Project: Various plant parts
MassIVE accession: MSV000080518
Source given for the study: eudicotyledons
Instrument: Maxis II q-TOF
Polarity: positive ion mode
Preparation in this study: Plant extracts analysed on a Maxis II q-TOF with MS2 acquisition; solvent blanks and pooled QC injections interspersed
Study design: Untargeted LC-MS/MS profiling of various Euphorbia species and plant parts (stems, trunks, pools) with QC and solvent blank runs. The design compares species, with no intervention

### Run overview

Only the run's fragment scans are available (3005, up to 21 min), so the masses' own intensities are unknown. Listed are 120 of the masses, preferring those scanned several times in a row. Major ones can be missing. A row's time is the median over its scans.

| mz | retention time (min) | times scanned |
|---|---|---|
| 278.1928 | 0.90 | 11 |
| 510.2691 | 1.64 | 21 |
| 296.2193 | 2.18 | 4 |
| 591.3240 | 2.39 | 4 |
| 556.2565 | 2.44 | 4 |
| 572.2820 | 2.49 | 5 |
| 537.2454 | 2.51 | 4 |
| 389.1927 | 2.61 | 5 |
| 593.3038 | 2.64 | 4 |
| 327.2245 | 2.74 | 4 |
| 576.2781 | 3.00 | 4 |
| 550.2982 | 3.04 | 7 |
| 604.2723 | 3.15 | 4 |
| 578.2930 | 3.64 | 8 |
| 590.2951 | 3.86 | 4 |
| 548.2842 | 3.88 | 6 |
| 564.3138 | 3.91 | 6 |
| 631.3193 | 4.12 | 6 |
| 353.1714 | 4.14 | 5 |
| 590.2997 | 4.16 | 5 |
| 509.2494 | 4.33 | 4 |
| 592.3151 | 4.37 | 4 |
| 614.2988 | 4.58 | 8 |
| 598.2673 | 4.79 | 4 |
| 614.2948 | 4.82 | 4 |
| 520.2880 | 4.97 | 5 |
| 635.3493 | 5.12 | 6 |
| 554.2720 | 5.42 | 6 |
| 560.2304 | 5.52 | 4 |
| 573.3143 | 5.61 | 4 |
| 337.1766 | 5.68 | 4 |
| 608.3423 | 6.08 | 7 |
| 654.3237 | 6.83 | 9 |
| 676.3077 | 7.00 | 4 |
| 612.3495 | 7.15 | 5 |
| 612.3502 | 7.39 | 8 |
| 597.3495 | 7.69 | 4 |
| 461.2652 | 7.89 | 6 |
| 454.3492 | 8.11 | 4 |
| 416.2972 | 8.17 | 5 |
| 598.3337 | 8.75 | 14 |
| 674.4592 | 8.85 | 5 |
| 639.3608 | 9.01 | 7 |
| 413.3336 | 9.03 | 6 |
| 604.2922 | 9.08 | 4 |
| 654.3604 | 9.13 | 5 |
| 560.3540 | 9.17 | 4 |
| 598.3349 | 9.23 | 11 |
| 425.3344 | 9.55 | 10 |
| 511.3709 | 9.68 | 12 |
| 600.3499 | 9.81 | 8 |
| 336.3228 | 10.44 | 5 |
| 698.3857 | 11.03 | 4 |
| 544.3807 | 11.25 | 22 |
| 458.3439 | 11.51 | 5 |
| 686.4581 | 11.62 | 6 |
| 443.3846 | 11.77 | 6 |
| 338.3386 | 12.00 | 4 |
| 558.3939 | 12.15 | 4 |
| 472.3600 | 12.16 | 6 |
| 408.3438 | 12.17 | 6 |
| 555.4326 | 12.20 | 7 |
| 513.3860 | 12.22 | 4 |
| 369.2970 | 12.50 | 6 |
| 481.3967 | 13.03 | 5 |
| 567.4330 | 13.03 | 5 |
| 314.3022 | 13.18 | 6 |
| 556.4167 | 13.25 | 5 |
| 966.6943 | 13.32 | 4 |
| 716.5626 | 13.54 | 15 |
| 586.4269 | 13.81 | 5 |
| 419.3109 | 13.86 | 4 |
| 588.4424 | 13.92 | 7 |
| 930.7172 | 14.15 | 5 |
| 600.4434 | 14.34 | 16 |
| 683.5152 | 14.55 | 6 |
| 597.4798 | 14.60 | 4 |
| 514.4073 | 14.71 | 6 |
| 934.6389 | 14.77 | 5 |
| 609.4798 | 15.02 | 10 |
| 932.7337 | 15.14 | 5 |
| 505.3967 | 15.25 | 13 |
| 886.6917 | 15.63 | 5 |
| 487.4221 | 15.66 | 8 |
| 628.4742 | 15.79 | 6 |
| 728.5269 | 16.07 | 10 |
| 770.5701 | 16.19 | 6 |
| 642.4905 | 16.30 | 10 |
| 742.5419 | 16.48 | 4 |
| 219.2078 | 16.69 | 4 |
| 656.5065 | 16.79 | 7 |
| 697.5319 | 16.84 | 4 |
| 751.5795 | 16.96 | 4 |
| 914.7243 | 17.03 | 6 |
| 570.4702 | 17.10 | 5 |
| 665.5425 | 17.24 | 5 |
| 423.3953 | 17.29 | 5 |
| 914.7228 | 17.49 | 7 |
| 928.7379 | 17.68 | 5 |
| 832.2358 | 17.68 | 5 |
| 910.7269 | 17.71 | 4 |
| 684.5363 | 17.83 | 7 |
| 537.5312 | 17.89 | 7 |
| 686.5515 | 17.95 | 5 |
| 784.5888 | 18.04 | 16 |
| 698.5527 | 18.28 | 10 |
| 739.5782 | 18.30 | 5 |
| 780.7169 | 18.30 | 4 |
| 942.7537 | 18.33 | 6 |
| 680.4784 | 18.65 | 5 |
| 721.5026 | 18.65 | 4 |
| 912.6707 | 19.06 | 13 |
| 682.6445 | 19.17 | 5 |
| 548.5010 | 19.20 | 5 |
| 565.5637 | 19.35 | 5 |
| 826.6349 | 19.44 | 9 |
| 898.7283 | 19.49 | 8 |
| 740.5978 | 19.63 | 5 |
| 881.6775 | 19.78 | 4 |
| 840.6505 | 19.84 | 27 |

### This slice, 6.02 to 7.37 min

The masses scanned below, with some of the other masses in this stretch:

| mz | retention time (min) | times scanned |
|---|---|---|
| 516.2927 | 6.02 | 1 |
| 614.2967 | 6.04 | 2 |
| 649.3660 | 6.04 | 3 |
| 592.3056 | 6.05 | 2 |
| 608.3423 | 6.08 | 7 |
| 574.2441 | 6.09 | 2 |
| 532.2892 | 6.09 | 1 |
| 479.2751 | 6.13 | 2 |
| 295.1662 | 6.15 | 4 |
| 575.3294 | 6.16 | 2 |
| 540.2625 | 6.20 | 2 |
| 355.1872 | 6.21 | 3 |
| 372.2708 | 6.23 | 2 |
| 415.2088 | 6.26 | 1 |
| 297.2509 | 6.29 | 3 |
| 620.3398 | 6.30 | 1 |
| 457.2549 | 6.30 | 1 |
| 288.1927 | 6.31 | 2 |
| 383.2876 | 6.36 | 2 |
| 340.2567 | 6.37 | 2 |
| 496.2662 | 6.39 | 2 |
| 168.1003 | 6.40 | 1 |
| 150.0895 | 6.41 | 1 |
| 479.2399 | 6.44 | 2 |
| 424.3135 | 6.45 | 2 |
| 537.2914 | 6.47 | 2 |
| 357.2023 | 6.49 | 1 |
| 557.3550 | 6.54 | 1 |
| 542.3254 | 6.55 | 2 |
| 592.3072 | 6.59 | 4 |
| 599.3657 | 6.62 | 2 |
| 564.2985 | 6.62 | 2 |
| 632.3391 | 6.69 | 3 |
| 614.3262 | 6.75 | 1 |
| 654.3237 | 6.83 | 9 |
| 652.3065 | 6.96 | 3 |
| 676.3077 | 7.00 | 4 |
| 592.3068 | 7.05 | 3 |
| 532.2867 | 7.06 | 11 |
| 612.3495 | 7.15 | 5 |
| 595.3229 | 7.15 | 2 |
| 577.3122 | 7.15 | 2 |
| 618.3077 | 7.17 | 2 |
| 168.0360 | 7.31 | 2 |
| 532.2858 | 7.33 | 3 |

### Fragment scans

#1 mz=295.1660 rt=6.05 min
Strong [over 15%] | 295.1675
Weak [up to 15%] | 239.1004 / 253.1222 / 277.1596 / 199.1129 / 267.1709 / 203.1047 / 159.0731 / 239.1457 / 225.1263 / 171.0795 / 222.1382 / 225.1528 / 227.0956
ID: Ion formula probably C20H23O2+. A better scan would help confirm this.

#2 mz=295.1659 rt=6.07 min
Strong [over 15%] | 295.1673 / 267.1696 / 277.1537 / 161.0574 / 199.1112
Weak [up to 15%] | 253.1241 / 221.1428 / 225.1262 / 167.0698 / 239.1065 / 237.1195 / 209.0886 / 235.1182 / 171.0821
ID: Ion formula probably C20H23O2+. A better scan would help confirm this.

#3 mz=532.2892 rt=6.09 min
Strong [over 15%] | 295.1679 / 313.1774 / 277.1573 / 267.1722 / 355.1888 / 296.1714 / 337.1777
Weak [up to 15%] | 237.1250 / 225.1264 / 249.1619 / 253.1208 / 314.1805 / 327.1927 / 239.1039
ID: Likely formula C29H38O8 ([M+NH4]+, ion C29H42NO8+). Class: Prenol lipids. A better scan would help confirm this.
Annotated peaks:
m/z 355.1888 C22H27O4+ loss of C7H15NO4
m/z 337.1777 C22H25O3+ loss of C7H17NO5
m/z 327.1927 C21H27O3+
m/z 313.1774 C20H25O3+
m/z 295.1679 C20H23O2+
m/z 277.1573 C20H21O+
m/z 267.1722 C19H23O+
m/z 253.1208 C17H17O2+
m/z 249.1619 C19H21+
m/z 239.1039 C16H15O2+
m/z 237.1250 C17H17O+
m/z 225.1264 C16H17O+

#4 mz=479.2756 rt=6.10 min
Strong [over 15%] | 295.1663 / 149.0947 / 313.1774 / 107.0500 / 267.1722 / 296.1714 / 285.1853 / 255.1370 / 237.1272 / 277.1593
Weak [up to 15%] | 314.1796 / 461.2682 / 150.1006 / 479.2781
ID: Losses from the precursor: H2O to 461.2682. Candidate ion formulas, none certain: C25H39N2O7+ 0.67. The first would be C25H38N2O7 as [M+H]+. Under C25H39N2O7+: fragments: 461.2682 C25H37N2O6+, 295.1663 C15H23N2O4+, 285.1853 C19H25O2+, 255.1370 C17H19O2+, 237.1272 C17H17O+, 149.0947 C10H13O+, 107.0500 C7H7O+. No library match.

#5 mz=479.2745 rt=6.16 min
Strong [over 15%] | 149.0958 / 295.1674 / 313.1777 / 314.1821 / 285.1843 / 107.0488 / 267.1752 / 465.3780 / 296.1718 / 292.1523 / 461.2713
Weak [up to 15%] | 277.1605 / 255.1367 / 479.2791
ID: Candidate ion formulas, none certain: C25H39N2O7+ 0.09. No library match.

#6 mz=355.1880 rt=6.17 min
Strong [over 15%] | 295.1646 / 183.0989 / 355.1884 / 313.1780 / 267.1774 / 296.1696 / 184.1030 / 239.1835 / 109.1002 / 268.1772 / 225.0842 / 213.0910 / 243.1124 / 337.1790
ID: Losses from the precursor: H2O to 337.1790, C2H2O to 313.1780, C2H4O2 to 295.1646. No formula scored well. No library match.

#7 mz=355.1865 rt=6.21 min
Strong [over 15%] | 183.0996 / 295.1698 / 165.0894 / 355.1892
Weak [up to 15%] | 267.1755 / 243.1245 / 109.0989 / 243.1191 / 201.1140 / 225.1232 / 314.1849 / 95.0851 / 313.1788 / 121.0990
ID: Ion formula probably C22H27O4+. A better scan would help confirm this.
Annotated peaks:
m/z 355.1892 C22H27O4+ precursor
m/z 313.1788 C20H25O3+ loss of C2H2O
m/z 295.1698 C20H23O2+ loss of C2H4O2
m/z 267.1755 C19H23O+ loss of C3H4O3
m/z 243.1191 C19H15+
m/z 201.1140 C10H17O4+ loss of C12H10
m/z 183.0996 C10H15O3+ loss of C12H12O
m/z 165.0894 C10H13O2+ loss of C12H14O2
m/z 95.0851 C7H11+

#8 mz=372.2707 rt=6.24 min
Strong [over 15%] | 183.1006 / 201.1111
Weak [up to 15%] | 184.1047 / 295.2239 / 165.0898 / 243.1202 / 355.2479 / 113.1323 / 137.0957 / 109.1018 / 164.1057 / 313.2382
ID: Fragments with one fitting formula: 113.1323 C8H17+. Candidate ion formulas, none certain: C20H38NO5+ 0.31. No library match.

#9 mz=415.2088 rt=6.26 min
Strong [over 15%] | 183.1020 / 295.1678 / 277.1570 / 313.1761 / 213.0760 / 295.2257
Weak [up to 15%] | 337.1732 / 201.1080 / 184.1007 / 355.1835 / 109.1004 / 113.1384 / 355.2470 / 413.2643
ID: Candidate ion formulas, none certain: C19H31N2O8+ 0.10. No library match.

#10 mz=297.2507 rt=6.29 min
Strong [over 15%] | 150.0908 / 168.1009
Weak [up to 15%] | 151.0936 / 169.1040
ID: Likely formula C17H29NO2 ([M+NH4]+, ion C17H33N2O2+).
Annotated peaks:
m/z 168.1009 C9H14NO2+ loss of C8H19N
m/z 150.0908 C9H12NO+

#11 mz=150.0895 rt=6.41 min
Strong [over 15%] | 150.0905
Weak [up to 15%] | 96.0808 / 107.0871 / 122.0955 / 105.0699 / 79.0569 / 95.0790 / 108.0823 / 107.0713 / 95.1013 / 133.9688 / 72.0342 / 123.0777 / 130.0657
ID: Ion formula probably C9H12NO+. Another ion of the same compound would help confirm this.
Annotated peaks:
m/z 150.0905 C9H12NO+ precursor
m/z 122.0955 C8H12N+ loss of CO
m/z 108.0823 C7H10N+ loss of C2H2O
m/z 107.0871 C8H11+ loss of HNCO
m/z 105.0699 C8H9+ loss of CH3NO
m/z 96.0808 C6H10N+ loss of C3H2O

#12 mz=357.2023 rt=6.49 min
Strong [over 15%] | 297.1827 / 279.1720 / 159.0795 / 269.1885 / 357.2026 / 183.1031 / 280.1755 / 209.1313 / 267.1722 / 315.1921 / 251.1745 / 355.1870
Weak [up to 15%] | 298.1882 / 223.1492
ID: Ion formula probably C22H29O4+. Possibly formed in the source.
Annotated peaks:
m/z 357.2026 C22H29O4+ precursor
m/z 315.1921 C20H27O3+ loss of C2H2O
m/z 297.1827 C20H25O2+ loss of C2H4O2
m/z 279.1720 C20H23O+ loss of C2H6O3
m/z 269.1885 C19H25O+ loss of C3H4O3
m/z 267.1722 C19H23O+ loss of C3H6O3
m/z 223.1492 C17H19+ loss of C5H10O4
m/z 209.1313 C16H17+ loss of C6H12O4
m/z 183.1031 C10H15O3+ loss of C12H14O
m/z 159.0795 C11H11O+ loss of C11H18O3

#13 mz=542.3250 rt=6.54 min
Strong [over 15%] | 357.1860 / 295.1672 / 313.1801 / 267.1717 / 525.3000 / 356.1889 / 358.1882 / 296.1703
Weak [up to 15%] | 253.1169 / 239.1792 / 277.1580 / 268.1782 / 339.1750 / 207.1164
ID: Losses from the precursor: NH3 to 525.3000. Candidate ion formulas, none certain: C27H48N3O6S+ 0.25; C30H44N3O6+ 0.13. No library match.

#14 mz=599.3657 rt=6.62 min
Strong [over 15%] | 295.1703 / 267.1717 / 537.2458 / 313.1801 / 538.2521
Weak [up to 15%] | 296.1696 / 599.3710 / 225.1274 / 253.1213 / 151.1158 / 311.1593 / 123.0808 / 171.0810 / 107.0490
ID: Ion formula probably C34H51N2O7+. Another ion of the same compound would help confirm this.
Annotated peaks:
m/z 599.3710 C34H51N2O7+ precursor
m/z 313.1801 C20H25O3+
m/z 311.1593 C15H23N2O5+
m/z 296.1696 C12H26NO7+
m/z 295.1703 C20H23O2+
m/z 253.1213 C17H17O2+
m/z 225.1274 C16H17O+
m/z 171.0810 C12H11O+
m/z 123.0808 C8H11O+
m/z 107.0490 C7H7O+

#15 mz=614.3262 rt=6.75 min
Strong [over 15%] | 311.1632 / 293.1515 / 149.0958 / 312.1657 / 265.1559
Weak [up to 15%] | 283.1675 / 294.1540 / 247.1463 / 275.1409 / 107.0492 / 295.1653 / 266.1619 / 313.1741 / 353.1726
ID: Ion formula probably C34H48NO9+. Another ion of the same compound would help confirm this.
Annotated peaks:
m/z 353.1726 C22H25O4+
m/z 311.1632 C20H23O3+
m/z 295.1653 C20H23O2+
m/z 293.1515 C20H21O2+
m/z 283.1675 C19H23O2+
m/z 275.1409 C20H19O+
m/z 265.1559 C19H21O+
m/z 247.1463 C19H19+
m/z 149.0958 C10H13O+
m/z 107.0492 C7H7O+

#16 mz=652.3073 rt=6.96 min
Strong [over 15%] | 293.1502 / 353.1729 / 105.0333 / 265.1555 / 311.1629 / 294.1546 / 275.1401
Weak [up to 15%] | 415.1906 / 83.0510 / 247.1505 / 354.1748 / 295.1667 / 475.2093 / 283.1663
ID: Likely formula C36H42O10 ([M+NH4]+, ion C36H46NO10+). Class: Prenol lipids.
Annotated peaks:
m/z 475.2093 C29H31O6+ loss of C7H15NO4
m/z 353.1729 C22H25O4+
m/z 311.1629 C20H23O3+
m/z 295.1667 C20H23O2+
m/z 293.1502 C20H21O2+
m/z 283.1663 C19H23O2+
m/z 275.1401 C20H19O+
m/z 265.1555 C19H21O+
m/z 105.0333 C7H5O+

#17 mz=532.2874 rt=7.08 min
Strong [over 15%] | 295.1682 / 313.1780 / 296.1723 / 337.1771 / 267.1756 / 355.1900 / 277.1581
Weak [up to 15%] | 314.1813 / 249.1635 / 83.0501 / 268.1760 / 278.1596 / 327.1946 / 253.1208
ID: Likely formula C29H38O8 ([M+NH4]+, ion C29H42NO8+). Class: Prenol lipids.
Annotated peaks:
m/z 355.1900 C22H27O4+ loss of C7H15NO4
m/z 337.1771 C22H25O3+ loss of C7H17NO5
m/z 327.1946 C21H27O3+
m/z 313.1780 C20H25O3+
m/z 295.1682 C20H23O2+
m/z 277.1581 C20H21O+
m/z 267.1756 C19H23O+
m/z 253.1208 C17H17O2+
m/z 249.1635 C19H21+
m/z 83.0501 C5H7O+

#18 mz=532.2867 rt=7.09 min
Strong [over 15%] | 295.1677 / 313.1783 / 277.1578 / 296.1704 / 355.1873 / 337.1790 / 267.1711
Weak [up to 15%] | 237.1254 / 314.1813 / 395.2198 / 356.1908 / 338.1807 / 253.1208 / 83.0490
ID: Likely formula C29H38O8 ([M+NH4]+, ion C29H42NO8+). Class: Prenol lipids.
Annotated peaks:
m/z 395.2198 C25H31O4+ loss of C4H11NO4
m/z 355.1873 C22H27O4+ loss of C7H15NO4
m/z 337.1790 C22H25O3+ loss of C7H17NO5
m/z 313.1783 C20H25O3+
m/z 295.1677 C20H23O2+
m/z 277.1578 C20H21O+
m/z 267.1711 C19H23O+
m/z 253.1208 C17H17O2+
m/z 237.1254 C17H17O+
m/z 83.0490 C5H7O+

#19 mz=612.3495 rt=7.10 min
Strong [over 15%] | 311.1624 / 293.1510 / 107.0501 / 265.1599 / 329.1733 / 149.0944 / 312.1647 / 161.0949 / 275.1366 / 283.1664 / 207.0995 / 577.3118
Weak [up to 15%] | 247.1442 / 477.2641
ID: The ion is C35H50NO8+. Class: Prenol lipids.
Annotated peaks:
m/z 577.3118 C35H45O7+ loss of H2O + NH3
m/z 477.2641 C30H37O5+ loss of C5H13NO3
m/z 329.1733 C20H25O4+
m/z 311.1624 C20H23O3+
m/z 293.1510 C20H21O2+
m/z 283.1664 C19H23O2+
m/z 265.1599 C19H21O+
m/z 207.0995 C12H15O3+
m/z 161.0949 C11H13O+
m/z 149.0944 C10H13O+
m/z 107.0501 C7H7O+

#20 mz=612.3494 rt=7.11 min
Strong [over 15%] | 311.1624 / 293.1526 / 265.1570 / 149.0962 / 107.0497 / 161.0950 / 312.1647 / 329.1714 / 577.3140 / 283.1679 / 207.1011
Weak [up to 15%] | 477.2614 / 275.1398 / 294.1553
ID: Likely formula C35H46O8 ([M+NH4]+, ion C35H50NO8+). Class: Prenol lipids.
Annotated peaks:
m/z 577.3140 C35H45O7+ loss of H2O + NH3
m/z 477.2614 C30H37O5+ loss of C5H13NO3
m/z 329.1714 C20H25O4+
m/z 311.1624 C20H23O3+
m/z 293.1526 C20H21O2+
m/z 283.1679 C19H23O2+
m/z 275.1398 C20H19O+
m/z 265.1570 C19H21O+
m/z 207.1011 C12H15O3+
m/z 161.0950 C11H13O+
m/z 149.0962 C10H13O+
m/z 107.0497 C7H7O+

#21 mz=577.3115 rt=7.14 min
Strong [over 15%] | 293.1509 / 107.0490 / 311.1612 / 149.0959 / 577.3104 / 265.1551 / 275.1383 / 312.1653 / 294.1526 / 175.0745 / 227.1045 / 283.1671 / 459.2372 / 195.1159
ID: Elutes with scan 20, and together they fit one molecule, C35H46O8, as [M+NH4]+ there and [M+H-H2O]+ here. [M+H-H2O]+ of C35H46O8; a weak lead is CC=C(C)C(=O)OCC1(C)C2CC(C)C34C=C(C)C(OC(=O)C=CC=CC=CCCC)C3(O)C(O)C(CO)=CC(C4=O)C21 or something close to it. Class: Prenol lipids.
Annotated peaks:
m/z 577.3104 C35H45O7+ precursor
m/z 459.2372 C26H35O7+ loss of C9H10
m/z 311.1612 C20H23O3+
m/z 293.1509 C20H21O2+
m/z 283.1671 C19H23O2+
m/z 265.1551 C19H21O+
m/z 227.1045 C15H15O2+
m/z 195.1159 C15H15+
m/z 175.0745 C11H11O2+
m/z 149.0959 C10H13O+
m/z 107.0490 C7H7O+

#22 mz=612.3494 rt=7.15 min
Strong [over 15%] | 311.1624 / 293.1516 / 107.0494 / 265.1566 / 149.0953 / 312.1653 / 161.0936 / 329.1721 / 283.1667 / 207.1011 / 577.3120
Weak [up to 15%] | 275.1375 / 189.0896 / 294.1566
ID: Elutes with scan 21, and the two masses fit one molecule, C35H46O8, as [M+H-H2O]+ there and [M+NH4]+ here. That would make the ion C35H50NO8+.
Annotated peaks:
m/z 577.3120 C35H45O7+ loss of H2O + NH3
m/z 329.1721 C20H25O4+
m/z 311.1624 C20H23O3+
m/z 293.1516 C20H21O2+
m/z 283.1667 C19H23O2+
m/z 265.1566 C19H21O+
m/z 207.1011 C12H15O3+
m/z 189.0896 C12H13O2+
m/z 149.0953 C10H13O+
m/z 107.0494 C7H7O+

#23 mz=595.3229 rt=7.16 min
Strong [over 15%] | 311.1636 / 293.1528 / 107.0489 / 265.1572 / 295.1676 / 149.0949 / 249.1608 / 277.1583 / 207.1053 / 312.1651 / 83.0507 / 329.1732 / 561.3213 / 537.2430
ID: Elutes with scan 21, and together they fit one molecule, C35H46O8, as [M+H-H2O]+ there and [M+H]+ here. So this ion is probably C35H47O8+.
Annotated peaks:
m/z 537.2430 C31H37O8+ loss of C4H10
m/z 329.1732 C20H25O4+
m/z 311.1636 C20H23O3+
m/z 295.1676 C20H23O2+
m/z 293.1528 C20H21O2+
m/z 277.1583 C20H21O+
m/z 265.1572 C19H21O+
m/z 249.1608 C19H21+
m/z 149.0949 C10H13O+
m/z 107.0489 C7H7O+
m/z 83.0507 C5H7O+

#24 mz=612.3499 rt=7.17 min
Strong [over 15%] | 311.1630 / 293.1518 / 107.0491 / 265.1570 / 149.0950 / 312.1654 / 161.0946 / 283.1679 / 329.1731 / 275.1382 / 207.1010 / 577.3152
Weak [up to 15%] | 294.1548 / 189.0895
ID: Appears at about the same time as scan 21, and the two masses fit one molecule, C35H46O8, as [M+H-H2O]+ there and [M+NH4]+ here. So this ion is probably C35H50NO8+.
Annotated peaks:
m/z 577.3152 C35H45O7+ loss of H2O + NH3
m/z 329.1731 C20H25O4+
m/z 311.1630 C20H23O3+
m/z 293.1518 C20H21O2+
m/z 283.1679 C19H23O2+
m/z 265.1570 C19H21O+
m/z 207.1010 C12H15O3+
m/z 189.0895 C12H13O2+
m/z 161.0946 C11H13O+
m/z 149.0950 C10H13O+
m/z 107.0491 C7H7O+

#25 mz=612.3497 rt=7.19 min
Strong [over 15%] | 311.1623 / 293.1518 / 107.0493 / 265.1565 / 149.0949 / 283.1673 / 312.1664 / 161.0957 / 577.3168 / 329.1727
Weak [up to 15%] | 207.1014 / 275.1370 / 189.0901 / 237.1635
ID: Comes out with scan 21, and the two masses fit one molecule, C35H46O8, as [M+H-H2O]+ there and [M+NH4]+ here. So this ion is probably C35H50NO8+.
Annotated peaks:
m/z 577.3168 C35H45O7+ loss of H2O + NH3
m/z 329.1727 C20H25O4+
m/z 311.1623 C20H23O3+
m/z 293.1518 C20H21O2+
m/z 283.1673 C19H23O2+
m/z 265.1565 C19H21O+
m/z 237.1635 C18H21+
m/z 207.1014 C12H15O3+
m/z 189.0901 C12H13O2+
m/z 161.0957 C11H13O+
m/z 149.0949 C10H13O+
m/z 107.0493 C7H7O+

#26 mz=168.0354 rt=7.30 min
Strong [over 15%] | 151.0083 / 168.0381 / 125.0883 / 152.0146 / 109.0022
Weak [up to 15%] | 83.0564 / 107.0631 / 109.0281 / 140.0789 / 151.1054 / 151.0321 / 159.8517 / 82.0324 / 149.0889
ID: Losses from the precursor: NH3 to 151.0083. No formula scored well. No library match.

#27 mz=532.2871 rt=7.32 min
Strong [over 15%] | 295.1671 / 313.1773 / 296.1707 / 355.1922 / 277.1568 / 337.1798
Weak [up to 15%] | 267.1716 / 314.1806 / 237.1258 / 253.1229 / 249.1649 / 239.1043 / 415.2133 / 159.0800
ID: Likely formula C29H38O8 ([M+NH4]+, ion C29H42NO8+). Class: Prenol lipids.
Annotated peaks:
m/z 355.1922 C22H27O4+ loss of C7H15NO4
m/z 337.1798 C22H25O3+ loss of C7H17NO5
m/z 313.1773 C20H25O3+
m/z 295.1671 C20H23O2+
m/z 277.1568 C20H21O+
m/z 267.1716 C19H23O+
m/z 253.1229 C17H17O2+
m/z 249.1649 C19H21+
m/z 239.1043 C16H15O2+
m/z 237.1258 C17H17O+
m/z 159.0800 C11H11O+

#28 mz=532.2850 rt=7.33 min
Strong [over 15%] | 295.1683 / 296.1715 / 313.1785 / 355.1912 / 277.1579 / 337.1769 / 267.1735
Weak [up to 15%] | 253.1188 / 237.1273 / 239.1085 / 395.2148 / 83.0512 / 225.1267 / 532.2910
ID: Likely formula C29H38O8 ([M+NH4]+, ion C29H42NO8+). Class: Prenol lipids. A better scan would help confirm this.
Annotated peaks:
m/z 532.2910 C29H42NO8+ precursor
m/z 355.1912 C22H27O4+ loss of C7H15NO4
m/z 337.1769 C22H25O3+ loss of C7H17NO5
m/z 313.1785 C20H25O3+
m/z 295.1683 C20H23O2+
m/z 277.1579 C20H21O+
m/z 267.1735 C19H23O+
m/z 253.1188 C17H17O2+
m/z 239.1085 C16H15O2+
m/z 237.1273 C17H17O+
m/z 225.1267 C16H17O+

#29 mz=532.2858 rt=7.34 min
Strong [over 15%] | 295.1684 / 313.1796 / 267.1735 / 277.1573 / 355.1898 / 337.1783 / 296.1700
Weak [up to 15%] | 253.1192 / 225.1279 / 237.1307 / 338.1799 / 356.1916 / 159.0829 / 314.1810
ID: Likely formula C29H38O8 ([M+NH4]+, ion C29H42NO8+). Class: Prenol lipids.
Annotated peaks:
m/z 355.1898 C22H27O4+ loss of C7H15NO4
m/z 337.1783 C22H25O3+ loss of C7H17NO5
m/z 313.1796 C20H25O3+
m/z 295.1684 C20H23O2+
m/z 277.1573 C20H21O+
m/z 267.1735 C19H23O+
m/z 253.1192 C17H17O2+
m/z 237.1307 C10H21O6+
m/z 225.1279 C16H17O+

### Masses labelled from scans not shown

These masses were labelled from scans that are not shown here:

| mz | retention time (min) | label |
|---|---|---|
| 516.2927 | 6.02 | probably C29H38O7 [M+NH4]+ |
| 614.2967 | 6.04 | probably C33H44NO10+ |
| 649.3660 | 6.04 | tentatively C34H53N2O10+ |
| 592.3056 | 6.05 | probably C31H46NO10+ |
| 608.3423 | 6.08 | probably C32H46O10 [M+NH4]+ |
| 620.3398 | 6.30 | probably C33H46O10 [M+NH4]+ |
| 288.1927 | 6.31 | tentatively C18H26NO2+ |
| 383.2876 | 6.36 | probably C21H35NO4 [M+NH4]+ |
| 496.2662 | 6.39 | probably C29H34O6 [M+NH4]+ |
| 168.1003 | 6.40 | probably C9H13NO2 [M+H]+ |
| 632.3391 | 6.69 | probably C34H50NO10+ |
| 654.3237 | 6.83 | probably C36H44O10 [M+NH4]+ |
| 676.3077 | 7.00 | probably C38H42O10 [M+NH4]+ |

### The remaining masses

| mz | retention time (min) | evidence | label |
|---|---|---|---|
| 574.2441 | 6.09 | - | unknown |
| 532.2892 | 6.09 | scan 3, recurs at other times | probably C29H38O8 [M+NH4]+ (perhaps background, or a peak's tail) |
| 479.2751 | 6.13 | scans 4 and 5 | unknown |
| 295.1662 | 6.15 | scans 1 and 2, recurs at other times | tentatively C20H23O2+ (perhaps background, or a peak's tail) |
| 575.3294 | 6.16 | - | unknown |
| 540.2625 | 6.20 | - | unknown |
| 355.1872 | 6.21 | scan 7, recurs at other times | tentatively C22H27O4+ (perhaps background, or a peak's tail) |
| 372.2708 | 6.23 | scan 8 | unknown |
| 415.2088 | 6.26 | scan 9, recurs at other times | unknown (perhaps background, or a peak's tail) |
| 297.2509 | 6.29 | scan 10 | probably C17H29NO2 [M+NH4]+ |
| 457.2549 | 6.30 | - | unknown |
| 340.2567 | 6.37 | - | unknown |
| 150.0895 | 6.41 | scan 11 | tentatively C9H12NO+ |
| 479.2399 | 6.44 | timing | probably [M+H]+ of the molecule that gives 496.2662 (C29H34O6) |
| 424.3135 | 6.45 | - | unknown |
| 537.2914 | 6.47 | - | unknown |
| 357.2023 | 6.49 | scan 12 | tentatively C22H29O4+ |
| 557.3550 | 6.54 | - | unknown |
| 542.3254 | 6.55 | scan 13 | unknown |
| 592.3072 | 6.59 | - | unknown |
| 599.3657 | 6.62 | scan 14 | tentatively C34H51N2O7+ |
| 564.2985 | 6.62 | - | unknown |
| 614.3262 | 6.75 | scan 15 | tentatively C34H48NO9+ |
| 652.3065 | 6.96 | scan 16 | probably C36H42O10 [M+NH4]+ |
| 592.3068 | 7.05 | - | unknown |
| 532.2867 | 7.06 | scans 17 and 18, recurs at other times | probably C29H38O8 [M+NH4]+ (perhaps background, or a peak's tail) |
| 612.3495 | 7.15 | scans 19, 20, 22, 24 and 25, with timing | probably [M+NH4]+ of the molecule that gives 577.3122 (C35H46O8) |
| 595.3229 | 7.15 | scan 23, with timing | probably [M+H]+ of the molecule that gives 577.3122 (C35H46O8) |
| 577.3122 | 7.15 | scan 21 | tentatively CC=C(C)C(=O)OCC1(C)C2CC(C)C34C=C(C)C(OC(=O)C=CC=CC=CCCC)C3(O)C(O)C(CO)=CC(C4=O)C21 or an isomer, C35H46O8 [M+H-H2O]+ |
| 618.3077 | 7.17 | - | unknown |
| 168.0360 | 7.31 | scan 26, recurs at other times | unknown (perhaps background, or a peak's tail) |
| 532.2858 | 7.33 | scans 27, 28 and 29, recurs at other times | probably C29H38O8 [M+NH4]+ (perhaps background, or a peak's tail) |

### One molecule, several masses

- At 6.39 min, 2 masses probably come from one molecule, C29H34O6: 496.2662 [M+NH4]+ and 479.2399 [M+H]+.
- At 7.15 min, 3 masses probably come from one molecule, tentatively CC=C(C)C(=O)OCC1(C)C2CC(C)C34C=C(C)C(OC(=O)C=CC=CC=CCCC)C3(O)C(O)C(CO)=CC(C4=O)C21 or an isomer (C35H46O8): 577.3122 [M+H-H2O]+, 595.3229 [M+H]+ and 612.3495 [M+NH4]+.